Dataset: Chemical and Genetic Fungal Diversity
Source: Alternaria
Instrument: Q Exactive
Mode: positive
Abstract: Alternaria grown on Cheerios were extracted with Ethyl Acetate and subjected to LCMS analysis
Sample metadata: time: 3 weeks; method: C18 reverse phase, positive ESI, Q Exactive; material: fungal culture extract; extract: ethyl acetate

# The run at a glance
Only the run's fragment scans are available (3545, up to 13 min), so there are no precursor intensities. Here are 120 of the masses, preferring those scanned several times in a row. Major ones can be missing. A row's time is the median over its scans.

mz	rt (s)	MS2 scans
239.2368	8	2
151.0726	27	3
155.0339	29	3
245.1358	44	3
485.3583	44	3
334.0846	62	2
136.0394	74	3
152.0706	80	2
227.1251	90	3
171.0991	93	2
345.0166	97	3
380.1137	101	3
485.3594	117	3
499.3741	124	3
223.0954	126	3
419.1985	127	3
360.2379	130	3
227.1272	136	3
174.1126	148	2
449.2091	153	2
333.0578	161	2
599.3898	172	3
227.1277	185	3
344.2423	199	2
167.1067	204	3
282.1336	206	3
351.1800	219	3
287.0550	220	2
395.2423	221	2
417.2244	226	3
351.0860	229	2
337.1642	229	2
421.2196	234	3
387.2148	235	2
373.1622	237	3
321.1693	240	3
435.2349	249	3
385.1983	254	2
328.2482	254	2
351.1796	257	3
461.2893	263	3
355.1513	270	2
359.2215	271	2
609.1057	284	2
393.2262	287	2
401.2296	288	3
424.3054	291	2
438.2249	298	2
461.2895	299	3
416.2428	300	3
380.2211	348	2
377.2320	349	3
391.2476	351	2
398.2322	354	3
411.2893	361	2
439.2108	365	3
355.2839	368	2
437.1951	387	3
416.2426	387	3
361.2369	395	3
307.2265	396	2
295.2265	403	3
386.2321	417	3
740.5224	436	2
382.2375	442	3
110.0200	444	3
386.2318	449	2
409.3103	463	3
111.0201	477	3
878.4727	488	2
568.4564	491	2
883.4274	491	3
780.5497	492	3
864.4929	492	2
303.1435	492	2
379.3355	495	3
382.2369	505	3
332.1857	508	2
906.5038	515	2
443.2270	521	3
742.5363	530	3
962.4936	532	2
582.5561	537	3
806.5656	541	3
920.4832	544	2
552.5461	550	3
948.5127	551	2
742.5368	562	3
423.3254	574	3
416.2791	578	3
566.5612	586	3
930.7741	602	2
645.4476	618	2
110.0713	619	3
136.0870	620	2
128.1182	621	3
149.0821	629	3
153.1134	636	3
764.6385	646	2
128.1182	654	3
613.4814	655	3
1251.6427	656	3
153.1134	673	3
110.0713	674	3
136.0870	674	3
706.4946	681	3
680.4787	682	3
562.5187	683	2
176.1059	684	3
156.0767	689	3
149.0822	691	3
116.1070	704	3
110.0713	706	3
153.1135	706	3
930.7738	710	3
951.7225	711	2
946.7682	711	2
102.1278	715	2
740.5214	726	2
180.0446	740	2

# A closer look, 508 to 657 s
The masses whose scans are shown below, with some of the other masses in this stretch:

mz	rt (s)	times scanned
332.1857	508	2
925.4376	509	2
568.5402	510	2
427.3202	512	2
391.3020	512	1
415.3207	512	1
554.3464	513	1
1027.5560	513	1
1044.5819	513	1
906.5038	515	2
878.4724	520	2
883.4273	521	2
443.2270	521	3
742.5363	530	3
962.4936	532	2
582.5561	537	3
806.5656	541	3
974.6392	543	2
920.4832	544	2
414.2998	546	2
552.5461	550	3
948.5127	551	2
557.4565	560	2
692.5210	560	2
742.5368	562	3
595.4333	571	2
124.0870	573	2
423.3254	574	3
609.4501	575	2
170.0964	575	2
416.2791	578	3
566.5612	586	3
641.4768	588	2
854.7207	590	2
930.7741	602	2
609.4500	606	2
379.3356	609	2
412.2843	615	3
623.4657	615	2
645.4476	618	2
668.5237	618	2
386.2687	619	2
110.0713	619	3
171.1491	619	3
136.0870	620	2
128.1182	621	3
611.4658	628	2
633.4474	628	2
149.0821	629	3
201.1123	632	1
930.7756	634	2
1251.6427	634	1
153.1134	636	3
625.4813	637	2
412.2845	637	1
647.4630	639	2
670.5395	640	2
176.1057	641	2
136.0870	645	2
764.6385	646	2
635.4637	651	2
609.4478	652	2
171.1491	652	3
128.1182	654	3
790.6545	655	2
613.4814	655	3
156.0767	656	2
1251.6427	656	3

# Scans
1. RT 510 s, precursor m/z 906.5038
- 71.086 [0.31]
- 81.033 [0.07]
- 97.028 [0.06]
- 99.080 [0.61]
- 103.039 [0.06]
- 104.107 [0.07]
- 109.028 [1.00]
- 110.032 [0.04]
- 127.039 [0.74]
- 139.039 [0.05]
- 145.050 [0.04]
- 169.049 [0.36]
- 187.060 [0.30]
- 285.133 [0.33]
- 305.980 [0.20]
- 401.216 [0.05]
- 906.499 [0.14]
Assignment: Ion formula probably C44H76NO18+.
Assigned peaks: 906.499: C44H76NO18+ precursor; 401.216: C20H33O8+; 285.133: C14H21O6+; 187.060: C8H11O5+; 169.049: C8H9O4+; 145.050: C6H9O4+; 139.039: C7H7O3+; 127.039: C6H7O3+; 109.028: C6H5O2+; 103.039: C4H7O3+; 99.080: C6H11O+; 97.028: C5H5O2+; 81.033: C5H5O+; 71.086: C5H11+

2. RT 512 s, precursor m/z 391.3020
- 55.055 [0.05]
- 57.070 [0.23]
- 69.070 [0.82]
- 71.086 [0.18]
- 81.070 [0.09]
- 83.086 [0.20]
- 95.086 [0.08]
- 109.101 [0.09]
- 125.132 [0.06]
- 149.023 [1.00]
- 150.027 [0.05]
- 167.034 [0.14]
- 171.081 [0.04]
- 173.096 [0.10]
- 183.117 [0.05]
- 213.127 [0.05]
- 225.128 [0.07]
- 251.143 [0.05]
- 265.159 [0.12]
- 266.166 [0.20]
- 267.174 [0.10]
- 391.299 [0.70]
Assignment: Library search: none. No formula scored well. Small ions: 125.132 C9H17+, 109.101 C8H13+, 95.086 C7H11+, 83.086 C6H11+, 81.070 C6H9+, 71.086 C5H11+, 69.070 C5H9+, 57.070 C4H9+, 55.055 C4H7+.

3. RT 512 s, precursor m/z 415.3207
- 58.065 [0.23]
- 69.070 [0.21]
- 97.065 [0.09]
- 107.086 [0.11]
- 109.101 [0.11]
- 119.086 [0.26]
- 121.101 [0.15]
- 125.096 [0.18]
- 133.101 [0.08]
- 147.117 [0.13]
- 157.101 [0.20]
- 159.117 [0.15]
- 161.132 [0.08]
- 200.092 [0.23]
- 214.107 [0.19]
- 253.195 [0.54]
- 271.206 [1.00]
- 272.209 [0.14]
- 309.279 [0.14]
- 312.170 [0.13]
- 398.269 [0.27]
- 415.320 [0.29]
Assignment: [M+H]+ of C27H42O3; best candidate, uncertain: diosgenin, CC1CCC2(OC1)OC1CC3C4CC=C5CC(O)CCC5(C)C4CCC3(C)C1C2C.
Candidates for C27H42O3 [M+H]+, with the chance of each: diosgenin, CC1CCC2(OC1)OC1CC3C4CC=C5CC(O)CCC5(C)C4CCC3(C)C1C2C, p=53%; CC1CCC2(OC1)OC1CC3C4CC(O)C5CC=CCC5(C)C4CCC3(C)C1C2C, p=5%; Pseudodiosgenin, CC1=C(CCC(C)CO)OC2CC3C4CC=C5CC(O)CCC5(C)C4CCC3(C)C12, p=4%; not listed, p=38%
Assigned peaks: 415.320: C27H43O3+ precursor; 309.279: C20H37O2+; 271.206: C19H27O+; 253.195: C19H25+; 161.132: C12H17+; 159.117: C12H15+; 157.101: C12H13+; 147.117: C11H15+; 133.101: C10H13+; 125.096: C8H13O+; 119.086: C9H11+; 109.101: C8H13+; 107.086: C8H11+; 97.065: C6H9O+; 69.070: C5H9+

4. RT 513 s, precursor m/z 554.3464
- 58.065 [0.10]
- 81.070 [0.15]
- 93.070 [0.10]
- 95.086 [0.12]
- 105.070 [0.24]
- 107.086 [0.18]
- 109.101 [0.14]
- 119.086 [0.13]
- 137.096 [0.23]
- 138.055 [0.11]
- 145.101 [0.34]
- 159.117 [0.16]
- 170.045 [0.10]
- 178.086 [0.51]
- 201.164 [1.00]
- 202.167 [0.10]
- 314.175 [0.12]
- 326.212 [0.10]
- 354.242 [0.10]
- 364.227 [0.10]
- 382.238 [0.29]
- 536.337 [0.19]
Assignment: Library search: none. Ranked ion formulas (unconfirmed): C33H48NO6+, score 0.89. Under C33H48NO6+: fragment formulas: 536.337 C33H46NO5+, 382.238 C24H32NO3+, 364.227 C24H30NO2+, 354.242 C23H32NO2+, 326.212 C21H28NO2+, 314.175 C19H24NO3+, 201.164 C15H21+, 178.086 C10H12NO2+, 170.045 C7H8NO4+, 159.117 C12H15+, 145.101 C11H13+, 138.055 C7H8NO2+, 137.096 C9H13O+, 119.086 C9H11+, 109.101 C8H13+, 107.086 C8H11+, 105.070 C8H9+, 95.086 C7H11+, 93.070 C7H9+, 81.070 C6H9+, 58.065 C3H8N+. Precursor loses H2O to 536.337.

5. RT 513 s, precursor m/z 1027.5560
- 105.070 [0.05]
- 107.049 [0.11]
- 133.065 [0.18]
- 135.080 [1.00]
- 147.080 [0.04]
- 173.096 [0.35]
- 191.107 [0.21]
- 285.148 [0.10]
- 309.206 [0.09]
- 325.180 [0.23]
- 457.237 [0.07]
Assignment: Ion formula probably C63H79O12+.
Assigned peaks: 457.237: C30H33O4+; 325.180: C21H25O3+; 309.206: C18H29O4+; 285.148: C18H21O3+; 191.107: C12H15O2+; 173.096: C12H13O+; 147.080: C10H11O+; 135.080: C9H11O+; 133.065: C9H9O+; 107.049: C7H7O+; 105.070: C8H9+

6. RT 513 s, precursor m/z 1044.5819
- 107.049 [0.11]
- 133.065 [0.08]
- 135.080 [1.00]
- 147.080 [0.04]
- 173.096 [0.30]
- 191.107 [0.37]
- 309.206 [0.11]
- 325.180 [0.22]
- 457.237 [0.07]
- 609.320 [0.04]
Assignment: Likely formula C63H78O12 ([M+NH4]+, ion C63H82NO12+).
Assigned peaks: 609.320: C39H45O6+; 457.237: C30H33O4+; 325.180: C21H25O3+; 309.206: C18H29O4+; 191.107: C12H15O2+; 173.096: C12H13O+; 147.080: C10H11O+; 135.080: C9H11O+; 133.065: C9H9O+; 107.049: C7H7O+

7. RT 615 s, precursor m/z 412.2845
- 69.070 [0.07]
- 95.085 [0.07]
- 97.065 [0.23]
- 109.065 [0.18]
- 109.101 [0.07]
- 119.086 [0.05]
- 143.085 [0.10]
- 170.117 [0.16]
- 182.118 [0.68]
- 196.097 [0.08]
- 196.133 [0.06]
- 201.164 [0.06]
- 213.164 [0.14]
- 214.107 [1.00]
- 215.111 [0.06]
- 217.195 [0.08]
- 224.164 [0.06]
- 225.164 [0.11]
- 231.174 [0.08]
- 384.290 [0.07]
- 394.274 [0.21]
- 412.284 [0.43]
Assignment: The ion is C26H38NO3+. Likely class: Prenol lipids.
Assigned peaks: 412.284: C26H38NO3+ precursor; 394.274: C26H36NO2+ (loss of H2O); 384.290: C25H38NO2+ (loss of CO); 231.174: C16H23O+; 225.164: C17H21+; 224.164: C13H22NO2+; 217.195: C16H25+; 213.164: C16H21+; 201.164: C15H21+; 196.133: C11H18NO2+; 196.097: C10H14NO3+; 182.118: C10H16NO2+; 170.117: C9H16NO2+; 143.085: C11H11+; 119.086: C9H11+; 109.101: C8H13+; 109.065: C7H9O+; 97.065: C6H9O+; 95.085: C7H11+; 69.070: C5H9+

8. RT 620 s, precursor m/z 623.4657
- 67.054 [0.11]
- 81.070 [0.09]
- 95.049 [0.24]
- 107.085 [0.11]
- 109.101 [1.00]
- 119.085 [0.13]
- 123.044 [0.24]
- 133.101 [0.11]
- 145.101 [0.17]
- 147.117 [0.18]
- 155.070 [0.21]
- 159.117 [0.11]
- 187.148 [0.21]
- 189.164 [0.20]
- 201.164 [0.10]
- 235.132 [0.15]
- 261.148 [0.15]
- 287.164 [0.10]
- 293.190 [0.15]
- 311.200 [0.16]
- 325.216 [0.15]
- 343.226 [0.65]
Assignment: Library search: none. Ranked ion formulas (unconfirmed): C40H63O5+, score 0.43. Small ions: 159.117 C12H15+, 155.070 C8H11O3+, 147.117 C11H15+, 145.101 C11H13+, 133.101 C10H13+, 123.044 C7H7O2+, 119.085 C9H11+, 109.101 C8H13+, 107.085 C8H11+, 95.049 C6H7O+, 81.070 C6H9+, 67.054 C5H7+.

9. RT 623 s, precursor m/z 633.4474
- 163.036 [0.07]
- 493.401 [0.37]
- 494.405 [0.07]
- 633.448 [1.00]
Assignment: Likely formula C39H62O5 ([M+Na]+, ion C39H62NaO5+). A better scan would help confirm this.
Assigned peaks: 633.448: C39H62NaO5+ precursor; 493.401: C32H54NaO2+; 163.036: C7H8NaO3+

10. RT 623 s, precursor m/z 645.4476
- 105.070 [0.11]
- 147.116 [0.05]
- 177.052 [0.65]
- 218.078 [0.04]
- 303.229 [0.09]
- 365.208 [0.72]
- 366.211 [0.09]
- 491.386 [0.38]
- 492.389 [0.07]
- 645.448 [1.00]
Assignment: Ion formula probably C40H62NaO5+.
Assigned peaks: 645.448: C40H62NaO5+ precursor; 491.386: C32H52NaO2+; 365.208: C22H30NaO3+; 303.229: C18H32NaO2+; 177.052: C8H10NaO3+; 147.116: C11H15+; 105.070: C8H9+

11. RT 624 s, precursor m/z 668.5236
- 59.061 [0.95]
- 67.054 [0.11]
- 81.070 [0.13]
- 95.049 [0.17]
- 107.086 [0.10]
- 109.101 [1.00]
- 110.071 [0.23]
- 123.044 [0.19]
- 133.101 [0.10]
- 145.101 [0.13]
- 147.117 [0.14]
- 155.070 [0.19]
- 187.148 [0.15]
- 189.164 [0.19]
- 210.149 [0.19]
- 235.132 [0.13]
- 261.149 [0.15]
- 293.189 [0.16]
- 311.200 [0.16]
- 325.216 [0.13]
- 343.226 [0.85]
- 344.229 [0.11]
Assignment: Ion formula probably C42H70NO5+.
Assigned peaks: 343.226: C22H31O3+; 325.216: C22H29O2+; 311.200: C21H27O2+; 261.149: C16H21O3+; 235.132: C14H19O3+; 210.149: C12H20NO2+; 189.164: C14H21+; 187.148: C14H19+; 155.070: C8H11O3+; 147.117: C11H15+; 145.101: C11H13+; 133.101: C10H13+; 123.044: C7H7O2+; 109.101: C8H13+; 107.086: C8H11+; 95.049: C6H7O+; 81.070: C6H9+; 67.054: C5H7+

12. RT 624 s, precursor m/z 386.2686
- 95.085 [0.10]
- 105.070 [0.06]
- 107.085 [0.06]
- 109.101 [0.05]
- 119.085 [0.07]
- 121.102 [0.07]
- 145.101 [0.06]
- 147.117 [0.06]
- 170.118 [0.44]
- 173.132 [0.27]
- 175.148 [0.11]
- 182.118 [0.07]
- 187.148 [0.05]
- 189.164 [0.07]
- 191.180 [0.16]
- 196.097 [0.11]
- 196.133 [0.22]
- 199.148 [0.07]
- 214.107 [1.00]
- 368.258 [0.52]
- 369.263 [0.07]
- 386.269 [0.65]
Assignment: Likely formula C24H35NO3 ([M+H]+, ion C24H36NO3+).
Assigned peaks: 386.269: C24H36NO3+ precursor; 368.258: C24H34NO2+ (loss of H2O); 199.148: C15H19+; 196.133: C11H18NO2+; 196.097: C10H14NO3+; 191.180: C14H23+; 189.164: C14H21+; 187.148: C14H19+; 182.118: C10H16NO2+; 175.148: C13H19+; 173.132: C13H17+; 170.118: C9H16NO2+; 147.117: C11H15+; 145.101: C11H13+; 119.085: C9H11+; 109.101: C8H13+; 107.085: C8H11+; 105.070: C8H9+; 95.085: C7H11+

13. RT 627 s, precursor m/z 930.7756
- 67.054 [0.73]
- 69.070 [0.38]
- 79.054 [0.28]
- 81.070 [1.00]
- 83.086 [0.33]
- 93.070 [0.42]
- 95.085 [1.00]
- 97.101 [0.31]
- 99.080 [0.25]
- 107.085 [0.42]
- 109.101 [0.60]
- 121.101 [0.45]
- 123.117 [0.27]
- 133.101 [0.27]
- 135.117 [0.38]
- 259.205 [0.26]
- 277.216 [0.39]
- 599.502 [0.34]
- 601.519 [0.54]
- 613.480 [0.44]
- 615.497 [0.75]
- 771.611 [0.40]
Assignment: Likely formula C57H100O8 ([M+NH4]+, ion C57H104NO8+).
Assigned peaks: 771.611: C48H83O7+; 615.497: C39H67O5+; 601.519: C39H69O4+; 599.502: C39H67O4+; 277.216: C18H29O2+; 259.205: C18H27O+; 135.117: C10H15+; 133.101: C10H13+; 123.117: C9H15+; 109.101: C8H13+; 107.085: C8H11+; 99.080: C6H11O+; 97.101: C7H13+; 95.085: C7H11+; 93.070: C7H9+; 83.086: C6H11+; 81.070: C6H9+; 79.054: C6H7+; 69.070: C5H9+; 67.054: C5H7+

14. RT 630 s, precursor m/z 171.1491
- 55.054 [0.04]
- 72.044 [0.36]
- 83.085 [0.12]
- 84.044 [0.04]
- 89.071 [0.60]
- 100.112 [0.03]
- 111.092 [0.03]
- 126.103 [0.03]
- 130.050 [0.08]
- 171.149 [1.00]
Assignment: Likely formula C9H18N2O ([M+H]+, ion C9H19N2O+).
Candidates for C9H18N2O [M+H]+, with the chance of each: 3-Cyclohexyl-1,1-dimethylurea, CN(C)C(=O)NC1CCCCC1, p=24%; not listed, p=76%
Assigned peaks: 171.149: C9H19N2O+ precursor; 111.092: C6H11N2+ (loss of C3H8O); 100.112: C6H14N+ (loss of C3H5NO); 89.071: C3H9N2O+ (loss of C6H10); 84.044: C4H6NO+ (loss of C5H13N); 83.085: C6H11+ (loss of C3H8N2O); 72.044: C3H6NO+ (loss of C6H13N); 55.054: C4H7+

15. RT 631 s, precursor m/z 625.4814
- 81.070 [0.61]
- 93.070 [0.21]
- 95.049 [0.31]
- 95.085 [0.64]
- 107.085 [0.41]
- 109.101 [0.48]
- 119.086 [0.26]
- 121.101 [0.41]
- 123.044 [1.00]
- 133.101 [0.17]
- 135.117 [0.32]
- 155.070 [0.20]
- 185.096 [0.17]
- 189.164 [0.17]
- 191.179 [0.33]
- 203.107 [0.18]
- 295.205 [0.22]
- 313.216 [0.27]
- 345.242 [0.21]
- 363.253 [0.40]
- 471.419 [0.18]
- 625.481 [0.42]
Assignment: Ion formula probably C40H65O5+. A better scan would help confirm this.
Assigned peaks: 625.481: C40H65O5+ precursor; 471.419: C32H55O2+; 363.253: C22H35O4+; 345.242: C22H33O3+; 313.216: C21H29O2+; 295.205: C21H27O+; 203.107: C13H15O2+; 191.179: C14H23+; 189.164: C14H21+; 185.096: C13H13O+; 155.070: C8H11O3+; 135.117: C10H15+; 133.101: C10H13+; 123.044: C7H7O2+; 119.086: C9H11+; 109.101: C8H13+; 107.085: C8H11+; 95.085: C7H11+; 95.049: C6H7O+; 93.070: C7H9+; 81.070: C6H9+

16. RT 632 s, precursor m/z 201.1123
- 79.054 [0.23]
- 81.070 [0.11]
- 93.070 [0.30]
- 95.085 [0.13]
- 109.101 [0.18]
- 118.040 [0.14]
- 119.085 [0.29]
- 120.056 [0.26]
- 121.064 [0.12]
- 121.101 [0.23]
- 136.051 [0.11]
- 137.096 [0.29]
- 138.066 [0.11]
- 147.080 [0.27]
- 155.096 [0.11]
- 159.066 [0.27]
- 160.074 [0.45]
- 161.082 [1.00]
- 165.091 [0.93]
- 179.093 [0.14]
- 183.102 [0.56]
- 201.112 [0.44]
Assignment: Likely formula C10H16O4 ([M+H]+, ion C10H17O4+).
Assigned peaks: 201.112: C10H17O4+ precursor; 183.102: C10H15O3+ (loss of H2O); 165.091: C10H13O2+ (loss of 2 H2O); 147.080: C10H11O+ (loss of 3 H2O); 137.096: C9H13O+ (loss of CH2O2 + H2O); 121.064: C8H9O+; 119.085: C9H11+; 109.101: C8H13+ (loss of C2H4O4); 95.085: C7H11+; 93.070: C7H9+; 81.070: C6H9+; 79.054: C6H7+

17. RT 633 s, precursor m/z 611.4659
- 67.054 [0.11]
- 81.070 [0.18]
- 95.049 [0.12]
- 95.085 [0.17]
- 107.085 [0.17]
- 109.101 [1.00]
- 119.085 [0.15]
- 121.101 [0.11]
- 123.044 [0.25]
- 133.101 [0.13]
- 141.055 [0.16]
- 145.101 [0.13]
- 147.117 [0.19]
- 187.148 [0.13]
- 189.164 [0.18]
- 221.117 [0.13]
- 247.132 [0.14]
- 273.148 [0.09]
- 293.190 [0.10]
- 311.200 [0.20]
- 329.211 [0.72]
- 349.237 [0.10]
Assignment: Appears at about the same time as scan 9, and together they fit one molecule, C39H62O5, as [M+Na]+ there and [M+H]+ here. So this ion is probably C39H63O5+.
Assigned peaks: 349.237: C21H33O4+; 329.211: C21H29O3+; 311.200: C21H27O2+; 293.190: C21H25O+; 273.148: C17H21O3+; 247.132: C15H19O3+; 221.117: C13H17O3+; 189.164: C14H21+; 187.148: C14H19+; 147.117: C11H15+; 145.101: C11H13+; 141.055: C7H9O3+; 133.101: C10H13+; 123.044: C7H7O2+; 119.085: C9H11+; 109.101: C8H13+; 107.085: C8H11+; 95.085: C7H11+; 95.049: C6H7O+; 81.070: C6H9+; 67.054: C5H7+

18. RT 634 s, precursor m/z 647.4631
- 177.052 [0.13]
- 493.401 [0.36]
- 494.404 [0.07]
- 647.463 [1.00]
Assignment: Ion formula probably C37H68KO6+.
Assigned peaks: 647.463: C37H68KO6+ precursor; 493.401: C29H58KO3+

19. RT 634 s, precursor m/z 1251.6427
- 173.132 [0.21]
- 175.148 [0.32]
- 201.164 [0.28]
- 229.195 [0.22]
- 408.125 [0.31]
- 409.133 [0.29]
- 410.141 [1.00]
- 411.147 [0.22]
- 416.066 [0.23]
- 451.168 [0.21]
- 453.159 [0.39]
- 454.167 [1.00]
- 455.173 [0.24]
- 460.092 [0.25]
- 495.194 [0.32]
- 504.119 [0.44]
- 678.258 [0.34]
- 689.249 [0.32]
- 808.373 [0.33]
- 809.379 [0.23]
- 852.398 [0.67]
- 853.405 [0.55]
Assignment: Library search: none. No formula scored well. Small ions: 173.132 C13H17+.

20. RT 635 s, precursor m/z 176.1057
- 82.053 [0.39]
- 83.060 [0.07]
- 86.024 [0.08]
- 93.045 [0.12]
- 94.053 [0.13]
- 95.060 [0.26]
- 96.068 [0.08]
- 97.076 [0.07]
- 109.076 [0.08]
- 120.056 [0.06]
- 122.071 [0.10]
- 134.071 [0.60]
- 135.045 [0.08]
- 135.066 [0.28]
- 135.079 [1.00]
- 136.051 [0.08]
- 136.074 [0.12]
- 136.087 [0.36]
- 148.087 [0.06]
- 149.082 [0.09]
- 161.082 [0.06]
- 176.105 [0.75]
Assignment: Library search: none. No formula scored well. Small ions: 161.082 C8H9N4+, 149.082 C7H9N4+, 148.087 C8H10N3+, 136.087 C7H10N3+, 135.066 C6H7N4+, 134.071 C7H8N3+, 122.071 C6H8N3+, 120.056 C6H6N3+, 109.076 C6H9N2+.

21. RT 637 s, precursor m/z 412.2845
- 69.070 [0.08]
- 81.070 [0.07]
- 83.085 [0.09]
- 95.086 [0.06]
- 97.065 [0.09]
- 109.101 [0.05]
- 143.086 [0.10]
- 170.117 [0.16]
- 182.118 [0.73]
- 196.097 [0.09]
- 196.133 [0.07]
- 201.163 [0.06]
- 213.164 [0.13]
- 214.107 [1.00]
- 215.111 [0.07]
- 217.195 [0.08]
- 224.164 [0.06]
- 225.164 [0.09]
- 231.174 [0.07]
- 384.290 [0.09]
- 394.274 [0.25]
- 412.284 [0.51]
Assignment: The ion is C26H38NO3+. Likely class: Prenol lipids.
Assigned peaks: 412.284: C26H38NO3+ precursor; 394.274: C26H36NO2+ (loss of H2O); 384.290: C25H38NO2+ (loss of CO); 231.174: C16H23O+; 225.164: C17H21+; 224.164: C13H22NO2+; 217.195: C16H25+; 213.164: C16H21+; 201.163: C15H21+; 196.133: C11H18NO2+; 196.097: C10H14NO3+; 182.118: C10H16NO2+; 170.117: C9H16NO2+; 143.086: C11H11+; 109.101: C8H13+; 97.065: C6H9O+; 95.086: C7H11+; 83.085: C6H11+; 81.070: C6H9+; 69.070: C5H9+

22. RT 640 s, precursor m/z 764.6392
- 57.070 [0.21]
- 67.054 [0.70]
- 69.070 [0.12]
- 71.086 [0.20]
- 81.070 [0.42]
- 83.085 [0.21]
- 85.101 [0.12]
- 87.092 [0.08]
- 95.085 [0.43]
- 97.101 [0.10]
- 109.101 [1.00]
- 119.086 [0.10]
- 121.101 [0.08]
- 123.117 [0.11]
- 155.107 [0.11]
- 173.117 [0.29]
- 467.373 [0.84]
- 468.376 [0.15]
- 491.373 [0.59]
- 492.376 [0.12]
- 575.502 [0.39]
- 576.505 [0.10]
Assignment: Ion formula probably C46H86NO7+.
Assigned peaks: 575.502: C37H67O4+; 491.373: C30H51O5+; 467.373: C28H51O5+; 173.117: C9H17O3+; 155.107: C9H15O2+; 123.117: C9H15+; 119.086: C9H11+; 109.101: C8H13+; 97.101: C7H13+; 95.085: C7H11+; 85.101: C6H13+; 83.085: C6H11+; 81.070: C6H9+; 71.086: C5H11+; 69.070: C5H9+; 67.054: C5H7+; 57.070: C4H9+

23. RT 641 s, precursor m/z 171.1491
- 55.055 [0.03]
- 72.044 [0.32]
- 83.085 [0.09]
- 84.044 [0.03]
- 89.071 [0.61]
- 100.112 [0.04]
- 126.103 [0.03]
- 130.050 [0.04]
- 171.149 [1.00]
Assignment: Likely formula C9H18N2O ([M+H]+, ion C9H19N2O+).
Candidates for C9H18N2O [M+H]+, with the chance of each: 3-Cyclohexyl-1,1-dimethylurea, CN(C)C(=O)NC1CCCCC1, p=27%; not listed, p=73%
Assigned peaks: 171.149: C9H19N2O+ precursor; 100.112: C6H14N+ (loss of C3H5NO); 89.071: C3H9N2O+ (loss of C6H10); 84.044: C4H6NO+ (loss of C5H13N); 83.085: C6H11+ (loss of C3H8N2O); 72.044: C3H6NO+ (loss of C6H13N); 55.055: C4H7+

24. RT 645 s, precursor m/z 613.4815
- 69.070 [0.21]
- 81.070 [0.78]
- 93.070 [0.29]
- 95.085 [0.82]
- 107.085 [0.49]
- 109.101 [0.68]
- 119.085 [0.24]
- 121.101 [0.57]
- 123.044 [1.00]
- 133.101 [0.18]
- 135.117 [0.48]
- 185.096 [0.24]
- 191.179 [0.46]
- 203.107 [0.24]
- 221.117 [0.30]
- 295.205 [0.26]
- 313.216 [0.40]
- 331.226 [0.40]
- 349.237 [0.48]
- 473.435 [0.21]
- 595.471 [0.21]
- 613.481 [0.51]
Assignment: Ion formula probably C37H66NaO5+. Another ion of the same compound would help confirm this.
Assigned peaks: 613.481: C37H66NaO5+ precursor; 595.471: C37H64NaO4+ (loss of H2O); 473.435: C32H57O2+; 349.237: C21H33O4+; 331.226: C21H31O3+; 313.216: C21H29O2+; 295.205: C21H27O+; 221.117: C13H17O3+; 203.107: C13H15O2+; 191.179: C14H23+; 185.096: C13H13O+; 135.117: C10H15+; 133.101: C10H13+; 123.044: C7H7O2+; 119.085: C9H11+; 109.101: C8H13+; 107.085: C8H11+; 95.085: C7H11+; 93.070: C7H9+; 81.070: C6H9+; 69.070: C5H9+

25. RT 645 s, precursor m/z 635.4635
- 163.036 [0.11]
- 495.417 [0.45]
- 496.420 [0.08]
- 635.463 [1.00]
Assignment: Ion formula probably C39H64NaO5+. Another ion of the same compound would help confirm this.
Assigned peaks: 635.463: C39H64NaO5+ precursor; 495.417: C32H56NaO2+; 163.036: C7H8NaO3+

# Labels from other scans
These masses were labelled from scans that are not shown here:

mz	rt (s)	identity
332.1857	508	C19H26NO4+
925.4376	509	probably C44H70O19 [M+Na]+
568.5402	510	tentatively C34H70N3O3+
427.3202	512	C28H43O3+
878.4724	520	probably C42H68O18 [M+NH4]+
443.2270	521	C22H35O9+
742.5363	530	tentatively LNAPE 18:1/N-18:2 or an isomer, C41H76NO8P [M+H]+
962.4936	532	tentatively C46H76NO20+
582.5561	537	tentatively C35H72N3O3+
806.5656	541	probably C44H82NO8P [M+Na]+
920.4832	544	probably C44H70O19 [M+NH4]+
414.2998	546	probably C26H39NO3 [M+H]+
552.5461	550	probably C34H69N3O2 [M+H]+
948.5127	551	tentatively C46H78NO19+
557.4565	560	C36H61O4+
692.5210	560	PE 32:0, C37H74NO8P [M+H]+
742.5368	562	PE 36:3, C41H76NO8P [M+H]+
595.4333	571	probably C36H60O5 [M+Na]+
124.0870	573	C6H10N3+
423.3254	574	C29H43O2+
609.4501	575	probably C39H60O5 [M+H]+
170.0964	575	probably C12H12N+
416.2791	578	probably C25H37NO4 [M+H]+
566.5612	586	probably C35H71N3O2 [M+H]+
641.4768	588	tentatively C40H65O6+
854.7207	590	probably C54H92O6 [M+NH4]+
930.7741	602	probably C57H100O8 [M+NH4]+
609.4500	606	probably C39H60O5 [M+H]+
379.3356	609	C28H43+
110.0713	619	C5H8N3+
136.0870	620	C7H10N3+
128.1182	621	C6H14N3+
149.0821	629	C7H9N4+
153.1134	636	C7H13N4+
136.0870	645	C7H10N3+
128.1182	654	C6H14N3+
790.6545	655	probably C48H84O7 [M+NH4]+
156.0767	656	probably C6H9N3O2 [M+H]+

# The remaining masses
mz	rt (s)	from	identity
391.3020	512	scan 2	unlabelled
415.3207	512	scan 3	tentatively diosgenin, C27H42O3 [M+H]+
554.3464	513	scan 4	unlabelled
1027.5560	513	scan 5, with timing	probably [M+H]+ of the molecule that gives 1044.5819 (C63H78O12)
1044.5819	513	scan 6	probably C63H78O12 [M+NH4]+
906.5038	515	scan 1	tentatively C44H76NO18+
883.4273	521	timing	probably [M+Na]+ of the molecule that gives 878.4724 (C42H68O18)
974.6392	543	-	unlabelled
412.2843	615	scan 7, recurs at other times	C26H38NO3+ (perhaps background, or a peak's tail)
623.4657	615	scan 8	unlabelled
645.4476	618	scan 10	tentatively C40H62NaO5+
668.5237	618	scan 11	tentatively C42H70NO5+
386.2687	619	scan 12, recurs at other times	probably C24H35NO3 [M+H]+ (perhaps background, or a peak's tail)
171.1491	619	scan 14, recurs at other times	probably C9H18N2O [M+H]+ (perhaps background, or a peak's tail)
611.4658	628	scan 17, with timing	probably [M+H]+ of the molecule that gives 633.4474 (C39H62O5)
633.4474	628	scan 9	probably C39H62O5 [M+Na]+
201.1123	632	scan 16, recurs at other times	probably C10H16O4 [M+H]+ (perhaps background, or a peak's tail)
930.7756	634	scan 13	probably C57H100O8 [M+NH4]+
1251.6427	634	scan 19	unlabelled
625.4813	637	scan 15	tentatively C40H65O5+
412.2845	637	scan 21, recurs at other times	C26H38NO3+ (perhaps background, or a peak's tail)
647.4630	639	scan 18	tentatively C37H68KO6+
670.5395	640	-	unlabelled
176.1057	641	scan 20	unlabelled
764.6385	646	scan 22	tentatively C46H86NO7+
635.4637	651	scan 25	tentatively C39H64NaO5+
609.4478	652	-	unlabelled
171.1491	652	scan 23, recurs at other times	probably C9H18N2O [M+H]+ (perhaps background, or a peak's tail)
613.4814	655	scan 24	tentatively C37H66NaO5+
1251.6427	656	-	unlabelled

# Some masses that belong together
- At 513 s, 2 masses probably come from one molecule, C63H78O12: 1044.5819 [M+NH4]+ and 1027.5560 [M+H]+.
- At 520 s, 2 masses probably come from one molecule, C42H68O18: 878.4724 [M+NH4]+ and 883.4273 [M+Na]+.
- At 628 s, 2 masses probably come from one molecule, C39H62O5: 633.4474 [M+Na]+ and 611.4658 [M+H]+.